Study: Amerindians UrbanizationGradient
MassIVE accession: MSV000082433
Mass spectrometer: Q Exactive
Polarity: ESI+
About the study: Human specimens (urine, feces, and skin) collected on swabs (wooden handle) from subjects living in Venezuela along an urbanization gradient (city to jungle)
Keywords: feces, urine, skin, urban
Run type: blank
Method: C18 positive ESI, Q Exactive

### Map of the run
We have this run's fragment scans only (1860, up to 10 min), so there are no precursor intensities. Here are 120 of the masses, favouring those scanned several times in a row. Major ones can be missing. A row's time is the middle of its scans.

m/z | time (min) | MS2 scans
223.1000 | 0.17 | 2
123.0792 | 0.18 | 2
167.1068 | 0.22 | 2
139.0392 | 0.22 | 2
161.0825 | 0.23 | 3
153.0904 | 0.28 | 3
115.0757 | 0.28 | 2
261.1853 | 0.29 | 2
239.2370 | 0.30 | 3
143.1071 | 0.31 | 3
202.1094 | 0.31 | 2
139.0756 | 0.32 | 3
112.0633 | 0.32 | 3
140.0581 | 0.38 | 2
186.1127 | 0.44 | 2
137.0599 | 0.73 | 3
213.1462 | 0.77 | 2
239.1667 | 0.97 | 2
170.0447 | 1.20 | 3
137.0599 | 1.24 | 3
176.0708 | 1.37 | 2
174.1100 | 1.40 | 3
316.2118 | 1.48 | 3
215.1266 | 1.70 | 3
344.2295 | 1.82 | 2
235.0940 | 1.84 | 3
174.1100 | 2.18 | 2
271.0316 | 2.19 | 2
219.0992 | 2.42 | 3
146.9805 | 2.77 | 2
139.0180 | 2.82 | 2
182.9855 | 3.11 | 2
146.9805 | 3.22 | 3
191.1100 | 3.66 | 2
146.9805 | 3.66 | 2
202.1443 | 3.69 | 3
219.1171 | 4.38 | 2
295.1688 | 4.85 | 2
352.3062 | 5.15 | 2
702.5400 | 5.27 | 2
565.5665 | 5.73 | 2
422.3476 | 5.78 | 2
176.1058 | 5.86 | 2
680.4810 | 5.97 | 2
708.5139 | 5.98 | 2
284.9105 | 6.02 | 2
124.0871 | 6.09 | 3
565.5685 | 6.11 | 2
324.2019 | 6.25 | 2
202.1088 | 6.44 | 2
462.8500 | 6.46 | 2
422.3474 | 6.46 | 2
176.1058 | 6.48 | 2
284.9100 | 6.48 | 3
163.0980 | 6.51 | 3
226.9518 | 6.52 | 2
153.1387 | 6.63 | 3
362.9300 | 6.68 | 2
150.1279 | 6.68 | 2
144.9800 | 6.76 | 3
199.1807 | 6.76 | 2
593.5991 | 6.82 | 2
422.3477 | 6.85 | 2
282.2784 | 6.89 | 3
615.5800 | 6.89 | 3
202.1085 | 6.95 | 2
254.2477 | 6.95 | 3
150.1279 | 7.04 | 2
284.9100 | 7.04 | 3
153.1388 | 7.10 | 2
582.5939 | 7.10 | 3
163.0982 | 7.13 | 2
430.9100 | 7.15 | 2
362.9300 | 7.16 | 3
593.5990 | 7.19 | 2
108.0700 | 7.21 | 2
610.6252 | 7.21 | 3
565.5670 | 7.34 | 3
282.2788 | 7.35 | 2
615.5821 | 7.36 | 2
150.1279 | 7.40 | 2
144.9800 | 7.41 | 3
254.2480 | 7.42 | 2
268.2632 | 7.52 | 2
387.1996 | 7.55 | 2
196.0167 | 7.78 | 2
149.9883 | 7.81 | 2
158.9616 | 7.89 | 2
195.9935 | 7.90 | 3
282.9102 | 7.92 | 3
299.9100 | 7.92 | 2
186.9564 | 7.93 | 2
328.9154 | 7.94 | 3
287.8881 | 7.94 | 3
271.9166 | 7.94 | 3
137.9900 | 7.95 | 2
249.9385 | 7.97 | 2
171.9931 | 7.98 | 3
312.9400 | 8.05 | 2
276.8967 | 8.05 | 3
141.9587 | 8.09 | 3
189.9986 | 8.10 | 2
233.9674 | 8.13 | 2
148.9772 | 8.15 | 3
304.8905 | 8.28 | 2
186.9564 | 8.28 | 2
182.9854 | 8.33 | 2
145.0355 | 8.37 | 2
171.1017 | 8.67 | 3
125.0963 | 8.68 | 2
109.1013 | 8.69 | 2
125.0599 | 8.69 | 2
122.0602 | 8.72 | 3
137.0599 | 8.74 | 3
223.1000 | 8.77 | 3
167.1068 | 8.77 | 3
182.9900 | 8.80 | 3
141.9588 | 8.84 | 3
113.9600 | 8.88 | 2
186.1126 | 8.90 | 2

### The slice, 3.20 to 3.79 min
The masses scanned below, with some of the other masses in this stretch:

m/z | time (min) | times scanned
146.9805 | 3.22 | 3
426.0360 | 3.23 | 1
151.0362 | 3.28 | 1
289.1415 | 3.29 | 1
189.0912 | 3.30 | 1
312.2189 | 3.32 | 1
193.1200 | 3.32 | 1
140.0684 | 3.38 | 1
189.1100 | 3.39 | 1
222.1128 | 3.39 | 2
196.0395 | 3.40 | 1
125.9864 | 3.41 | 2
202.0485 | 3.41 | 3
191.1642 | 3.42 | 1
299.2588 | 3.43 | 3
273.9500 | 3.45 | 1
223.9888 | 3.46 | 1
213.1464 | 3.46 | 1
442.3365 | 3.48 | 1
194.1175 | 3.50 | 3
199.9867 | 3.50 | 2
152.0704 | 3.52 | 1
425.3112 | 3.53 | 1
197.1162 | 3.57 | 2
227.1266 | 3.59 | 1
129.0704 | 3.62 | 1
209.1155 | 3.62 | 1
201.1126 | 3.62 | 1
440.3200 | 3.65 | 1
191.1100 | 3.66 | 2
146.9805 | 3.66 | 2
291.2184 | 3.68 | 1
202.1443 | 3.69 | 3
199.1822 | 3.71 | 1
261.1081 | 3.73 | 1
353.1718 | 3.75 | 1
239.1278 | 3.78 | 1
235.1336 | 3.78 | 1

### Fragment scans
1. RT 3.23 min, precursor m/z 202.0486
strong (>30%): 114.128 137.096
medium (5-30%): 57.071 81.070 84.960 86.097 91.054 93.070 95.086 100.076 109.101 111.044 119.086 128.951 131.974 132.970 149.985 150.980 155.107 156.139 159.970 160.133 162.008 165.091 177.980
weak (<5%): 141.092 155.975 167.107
Low-mass fragments fit 111.044 C6H7O2+, 93.070 C7H9+, 91.054 C7H7+.

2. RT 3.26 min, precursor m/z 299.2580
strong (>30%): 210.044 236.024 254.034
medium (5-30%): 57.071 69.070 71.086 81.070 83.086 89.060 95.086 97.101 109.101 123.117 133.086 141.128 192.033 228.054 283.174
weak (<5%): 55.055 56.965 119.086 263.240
Ion C18H35O3+, likely [M+H]+ of C18H34O3; structure open. Some main peaks are unassigned, so the spectrum may be mixed.

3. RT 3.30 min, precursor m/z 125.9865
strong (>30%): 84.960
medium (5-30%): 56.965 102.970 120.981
Likely calcium adduct ion: CaC3H4NO2+. (p = 0.65)

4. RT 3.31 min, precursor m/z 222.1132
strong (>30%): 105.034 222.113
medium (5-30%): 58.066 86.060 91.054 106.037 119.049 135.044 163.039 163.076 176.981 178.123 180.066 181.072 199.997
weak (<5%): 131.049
Precursor loses CO2 to 178.123. Ion formula C12H16NO3+; adduct and structure open. This scan alone may not settle the call. (p = 0.97)

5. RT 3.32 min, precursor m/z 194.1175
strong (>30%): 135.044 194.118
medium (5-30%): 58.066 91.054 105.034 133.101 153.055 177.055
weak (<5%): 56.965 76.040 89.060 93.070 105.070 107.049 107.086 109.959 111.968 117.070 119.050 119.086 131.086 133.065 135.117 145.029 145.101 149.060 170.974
Precursor loses C3H9N to 135.044. Assigned product ions: 135.117 C10H15+, 135.044 C8H7O2+, 133.101 C10H13+, 105.034 C7H5O+, 91.054 C7H7+, 58.066 C3H8N+. Ion formula probably C11H16NO2+. (p = 0.57)

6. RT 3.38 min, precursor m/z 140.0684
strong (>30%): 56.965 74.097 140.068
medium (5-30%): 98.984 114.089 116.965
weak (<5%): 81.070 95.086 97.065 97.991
Unknown.

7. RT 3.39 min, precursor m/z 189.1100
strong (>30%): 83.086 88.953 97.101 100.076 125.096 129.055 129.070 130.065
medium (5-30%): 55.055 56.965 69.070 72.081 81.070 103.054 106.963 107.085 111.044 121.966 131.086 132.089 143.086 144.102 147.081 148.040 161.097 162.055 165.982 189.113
Assigned ions: 125.096 C8H13O+, 97.101 C7H13+. Ion C9H17O4+, likely [M+H]+ of C9H16O4; structure open.

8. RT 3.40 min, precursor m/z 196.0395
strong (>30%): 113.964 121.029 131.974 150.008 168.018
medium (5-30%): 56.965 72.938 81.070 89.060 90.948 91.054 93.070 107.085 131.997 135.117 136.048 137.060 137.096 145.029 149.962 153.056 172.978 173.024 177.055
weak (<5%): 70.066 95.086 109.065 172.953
Likely calcium adduct ion: CaC6H10N3O2+. (p = 0.67)

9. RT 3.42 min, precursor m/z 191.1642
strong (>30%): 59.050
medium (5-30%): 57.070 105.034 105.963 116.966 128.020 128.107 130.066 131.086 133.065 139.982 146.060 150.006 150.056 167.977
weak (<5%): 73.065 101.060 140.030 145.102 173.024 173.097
Fragment formulas: 101.060 C5H9O2+, 73.065 C4H9O+, 59.050 C3H7O+, 57.070 C4H9+. Ion C10H23O3+, likely [M+H]+ of C10H22O3; structure open. (p = 0.88)

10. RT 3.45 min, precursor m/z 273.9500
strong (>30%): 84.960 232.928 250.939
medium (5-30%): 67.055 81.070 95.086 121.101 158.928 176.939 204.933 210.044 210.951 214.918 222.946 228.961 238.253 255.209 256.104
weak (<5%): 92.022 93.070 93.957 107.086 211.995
Likely inorganic or metal-containing ion. (p = 0.80)

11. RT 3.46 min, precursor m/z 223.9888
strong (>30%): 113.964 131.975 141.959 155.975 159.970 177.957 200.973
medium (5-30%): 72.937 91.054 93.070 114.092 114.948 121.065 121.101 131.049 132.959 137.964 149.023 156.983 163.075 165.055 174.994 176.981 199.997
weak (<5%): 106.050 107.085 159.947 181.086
Likely inorganic or metal-containing ion. (p = 0.80)

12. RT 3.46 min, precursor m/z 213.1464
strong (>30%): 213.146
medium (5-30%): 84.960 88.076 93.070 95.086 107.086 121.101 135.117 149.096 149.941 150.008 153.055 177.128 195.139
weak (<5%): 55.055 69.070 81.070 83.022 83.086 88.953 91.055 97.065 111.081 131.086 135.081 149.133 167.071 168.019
Appears at about the same time as scan 9, and together they fit one molecule, C10H22O3, as [M+H]+ there and [M+Na]+ here. That would make the ion C10H22NaO3+.

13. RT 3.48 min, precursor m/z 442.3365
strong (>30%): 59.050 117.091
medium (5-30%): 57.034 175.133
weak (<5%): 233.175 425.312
Fragment formulas: 175.133 C9H19O3+, 117.091 C6H13O2+, 59.050 C3H7O+. Likely PPG (7), CC(O)COC(C)COC(C)COC(C)COC(C)COC(C)COC(C)CO (C21H44O8, [M+NH4]+). (p = 0.86). Likely class: Organooxygen compounds.
Possible structures for C21H44O8 [M+NH4]+ (probability): PPG (7), CC(O)COC(C)COC(C)COC(C)COC(C)COC(C)COC(C)CO 0.86 | CC(O)COCC(C)OCC(C)OCC(C)OCC(C)OCC(C)OCC(C)O 0.03 | not listed 0.11

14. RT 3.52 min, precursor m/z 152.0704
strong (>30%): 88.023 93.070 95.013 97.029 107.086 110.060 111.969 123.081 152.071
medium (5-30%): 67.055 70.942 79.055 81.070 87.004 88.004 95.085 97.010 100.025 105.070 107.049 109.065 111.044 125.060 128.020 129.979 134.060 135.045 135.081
Precursor loses H2O to 134.060, C2H2O to 110.060, HNCO to 109.065, CH3NO to 107.049. Ion formula probably C8H10NO2+. This scan alone may not settle the call.

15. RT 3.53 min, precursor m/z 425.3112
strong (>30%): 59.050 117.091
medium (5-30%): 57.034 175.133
Comes out with scan 13, and together they fit one molecule, C21H44O8, as [M+NH4]+ there and [M+H]+ here. Assigned product ions: 117.091 C6H13O2+, 59.050 C3H7O+. [M+H]+ of C21H44O8: PPG (7), CC(O)COC(C)COC(C)COC(C)COC(C)COC(C)COC(C)CO. (p = 0.97). Likely class: Organooxygen compounds.
Possible structures for C21H44O8 [M+H]+ (probability): PPG (7), CC(O)COC(C)COC(C)COC(C)COC(C)COC(C)COC(C)CO 0.97 | not listed 0.03

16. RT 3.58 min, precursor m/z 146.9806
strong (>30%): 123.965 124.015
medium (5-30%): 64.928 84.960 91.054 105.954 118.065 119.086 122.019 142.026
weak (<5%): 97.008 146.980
No confident match or formula.

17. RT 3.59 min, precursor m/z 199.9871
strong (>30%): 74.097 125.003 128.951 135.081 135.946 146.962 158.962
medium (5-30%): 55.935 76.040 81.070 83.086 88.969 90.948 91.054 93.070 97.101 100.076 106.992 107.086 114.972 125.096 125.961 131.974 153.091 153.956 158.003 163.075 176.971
Likely inorganic or metal-containing ion. (p = 0.80)

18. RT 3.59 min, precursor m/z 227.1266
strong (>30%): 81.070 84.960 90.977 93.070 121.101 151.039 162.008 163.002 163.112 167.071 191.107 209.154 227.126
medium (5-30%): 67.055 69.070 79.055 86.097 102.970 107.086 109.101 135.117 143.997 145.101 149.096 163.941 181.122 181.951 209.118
Precursor loses CH2O2 to 181.122. Low-mass fragments fit 163.112 C11H15O+, 121.101 C9H13+, 107.086 C8H11+, 93.070 C7H9+, 81.070 C6H9+.

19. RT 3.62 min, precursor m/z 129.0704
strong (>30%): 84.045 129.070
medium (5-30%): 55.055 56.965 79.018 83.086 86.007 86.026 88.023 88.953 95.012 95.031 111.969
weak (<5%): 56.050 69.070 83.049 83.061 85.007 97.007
Ion formula probably C10H9+. Some main peaks are unassigned, so the spectrum may be mixed.

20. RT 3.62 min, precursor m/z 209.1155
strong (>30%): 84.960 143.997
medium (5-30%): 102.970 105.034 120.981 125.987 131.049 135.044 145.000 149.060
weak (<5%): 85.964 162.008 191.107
Ion formula probably C10H18NaO3+. The call may need more than this one scan. Some main peaks are unassigned, so the spectrum may be mixed.

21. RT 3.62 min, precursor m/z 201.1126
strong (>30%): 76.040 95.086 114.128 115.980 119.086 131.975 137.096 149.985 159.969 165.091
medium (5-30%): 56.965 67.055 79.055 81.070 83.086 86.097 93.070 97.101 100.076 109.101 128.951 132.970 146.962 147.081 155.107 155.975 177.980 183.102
Precursor loses H2O to 183.102, 2 H2O to 165.091, CH2O2 to 155.107, CH2O2 + H2O to 137.096. Low-mass fragments fit 155.107 C9H15O2+, 137.096 C9H13O+, 109.101 C8H13+, 97.101 C7H13+, 95.086 C7H11+.

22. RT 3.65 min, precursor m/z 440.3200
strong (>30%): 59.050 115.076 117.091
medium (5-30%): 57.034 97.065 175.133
Assigned ions: 175.133 C9H19O3+, 117.091 C6H13O2+, 115.076 C6H11O2+, 97.065 C6H9O+, 59.050 C3H7O+, 57.034 C3H5O+. Ion C21H46NO8+, likely [M+NH4]+ of C21H42O8; structure open. (p = 1.00). Likely class: Organooxygen compounds.
Possible structures for C21H42O8 [M+NH4]+ (probability): CC(O)COC(C)COC(C)COC(C)COC(C)COC(C)COCC1CO1 (in silico) 0.10 | CC(=O)COC(C)COC(C)COC(C)COC(C)COC(C)COC(C)CO (in silico) 0.03 | not listed 0.87

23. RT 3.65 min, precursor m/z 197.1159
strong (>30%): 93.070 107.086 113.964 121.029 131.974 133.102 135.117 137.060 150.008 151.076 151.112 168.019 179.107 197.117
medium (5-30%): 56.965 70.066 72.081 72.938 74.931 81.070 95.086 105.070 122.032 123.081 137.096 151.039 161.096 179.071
Low-mass fragments fit 151.112 C10H15O+, 151.076 C9H11O2+, 135.117 C10H15+, 133.102 C10H13+, 107.086 C8H11+.

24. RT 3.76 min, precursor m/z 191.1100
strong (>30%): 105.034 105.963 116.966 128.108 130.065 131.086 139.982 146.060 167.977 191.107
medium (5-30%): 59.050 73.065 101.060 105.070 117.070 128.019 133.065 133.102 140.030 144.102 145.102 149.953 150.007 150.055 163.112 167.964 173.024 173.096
Low-mass fragments fit 128.108 C7H14NO+, 101.060 C5H9O2+, 73.065 C4H9O+, 59.050 C3H7O+.

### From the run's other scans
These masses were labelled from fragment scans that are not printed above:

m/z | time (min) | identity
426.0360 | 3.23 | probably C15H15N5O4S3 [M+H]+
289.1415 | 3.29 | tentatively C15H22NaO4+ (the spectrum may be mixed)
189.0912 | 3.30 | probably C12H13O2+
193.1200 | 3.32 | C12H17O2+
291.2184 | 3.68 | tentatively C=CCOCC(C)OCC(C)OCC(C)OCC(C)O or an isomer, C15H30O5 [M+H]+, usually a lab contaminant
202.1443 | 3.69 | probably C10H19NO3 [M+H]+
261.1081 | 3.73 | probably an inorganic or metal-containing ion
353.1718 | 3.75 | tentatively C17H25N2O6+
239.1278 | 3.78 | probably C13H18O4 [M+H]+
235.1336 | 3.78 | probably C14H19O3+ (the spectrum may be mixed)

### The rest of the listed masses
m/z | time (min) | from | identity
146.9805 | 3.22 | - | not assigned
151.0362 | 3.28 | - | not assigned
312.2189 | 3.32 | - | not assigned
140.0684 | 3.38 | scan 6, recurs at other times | not assigned (perhaps background, or a peak's tail)
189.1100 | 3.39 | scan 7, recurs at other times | probably C9H16O4 [M+H]+ (perhaps background, or a peak's tail)
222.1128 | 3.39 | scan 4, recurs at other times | probably C12H16NO3+ (perhaps background, or a peak's tail)
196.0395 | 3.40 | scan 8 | probably a calcium adduct ion
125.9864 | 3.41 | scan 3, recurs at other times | probably a calcium adduct ion (perhaps background, or a peak's tail)
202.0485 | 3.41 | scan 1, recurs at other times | not assigned (perhaps background, or a peak's tail)
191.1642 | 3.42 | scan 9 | probably C10H22O3 [M+H]+
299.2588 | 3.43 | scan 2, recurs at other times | probably C18H34O3 [M+H]+ (the spectrum may be mixed) (perhaps background, or a peak's tail)
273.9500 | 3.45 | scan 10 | probably an inorganic or metal-containing ion
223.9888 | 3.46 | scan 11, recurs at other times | probably an inorganic or metal-containing ion (perhaps background, or a peak's tail)
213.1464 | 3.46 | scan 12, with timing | probably [M+Na]+ of the molecule that gives 191.1642 (C10H22O3)
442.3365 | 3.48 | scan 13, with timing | probably [M+NH4]+ of the molecule that gives 425.3112 (PPG (7)), usually a lab contaminant
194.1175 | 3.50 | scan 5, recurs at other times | tentatively C11H16NO2+ (perhaps background, or a peak's tail)
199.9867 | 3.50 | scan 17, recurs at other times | probably an inorganic or metal-containing ion (perhaps background, or a peak's tail)
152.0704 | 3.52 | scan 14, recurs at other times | tentatively C8H10NO2+ (perhaps background, or a peak's tail)
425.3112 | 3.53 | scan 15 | PPG (7), C21H44O8 [M+H]+, usually a lab contaminant
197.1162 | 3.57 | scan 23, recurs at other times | not assigned (perhaps background, or a peak's tail)
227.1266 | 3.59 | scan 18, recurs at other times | not assigned (perhaps background, or a peak's tail)
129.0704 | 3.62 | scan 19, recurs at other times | tentatively C10H9+ (the spectrum may be mixed) (perhaps background, or a peak's tail)
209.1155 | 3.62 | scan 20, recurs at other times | tentatively C10H18NaO3+ (the spectrum may be mixed) (perhaps background, or a peak's tail)
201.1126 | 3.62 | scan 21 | not assigned
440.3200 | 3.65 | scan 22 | probably C21H42O8 [M+NH4]+
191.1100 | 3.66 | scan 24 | not assigned
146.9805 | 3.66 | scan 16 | not assigned
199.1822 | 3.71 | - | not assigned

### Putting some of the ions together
- At 3.42 min, 2 masses probably come from one molecule, C10H22O3: 191.1642 [M+H]+ and 213.1464 [M+Na]+.
- At 3.53 min, 2 masses probably come from one molecule, PPG (7) (C21H44O8), usually a lab contaminant: 425.3112 [M+H]+ and 442.3365 [M+NH4]+.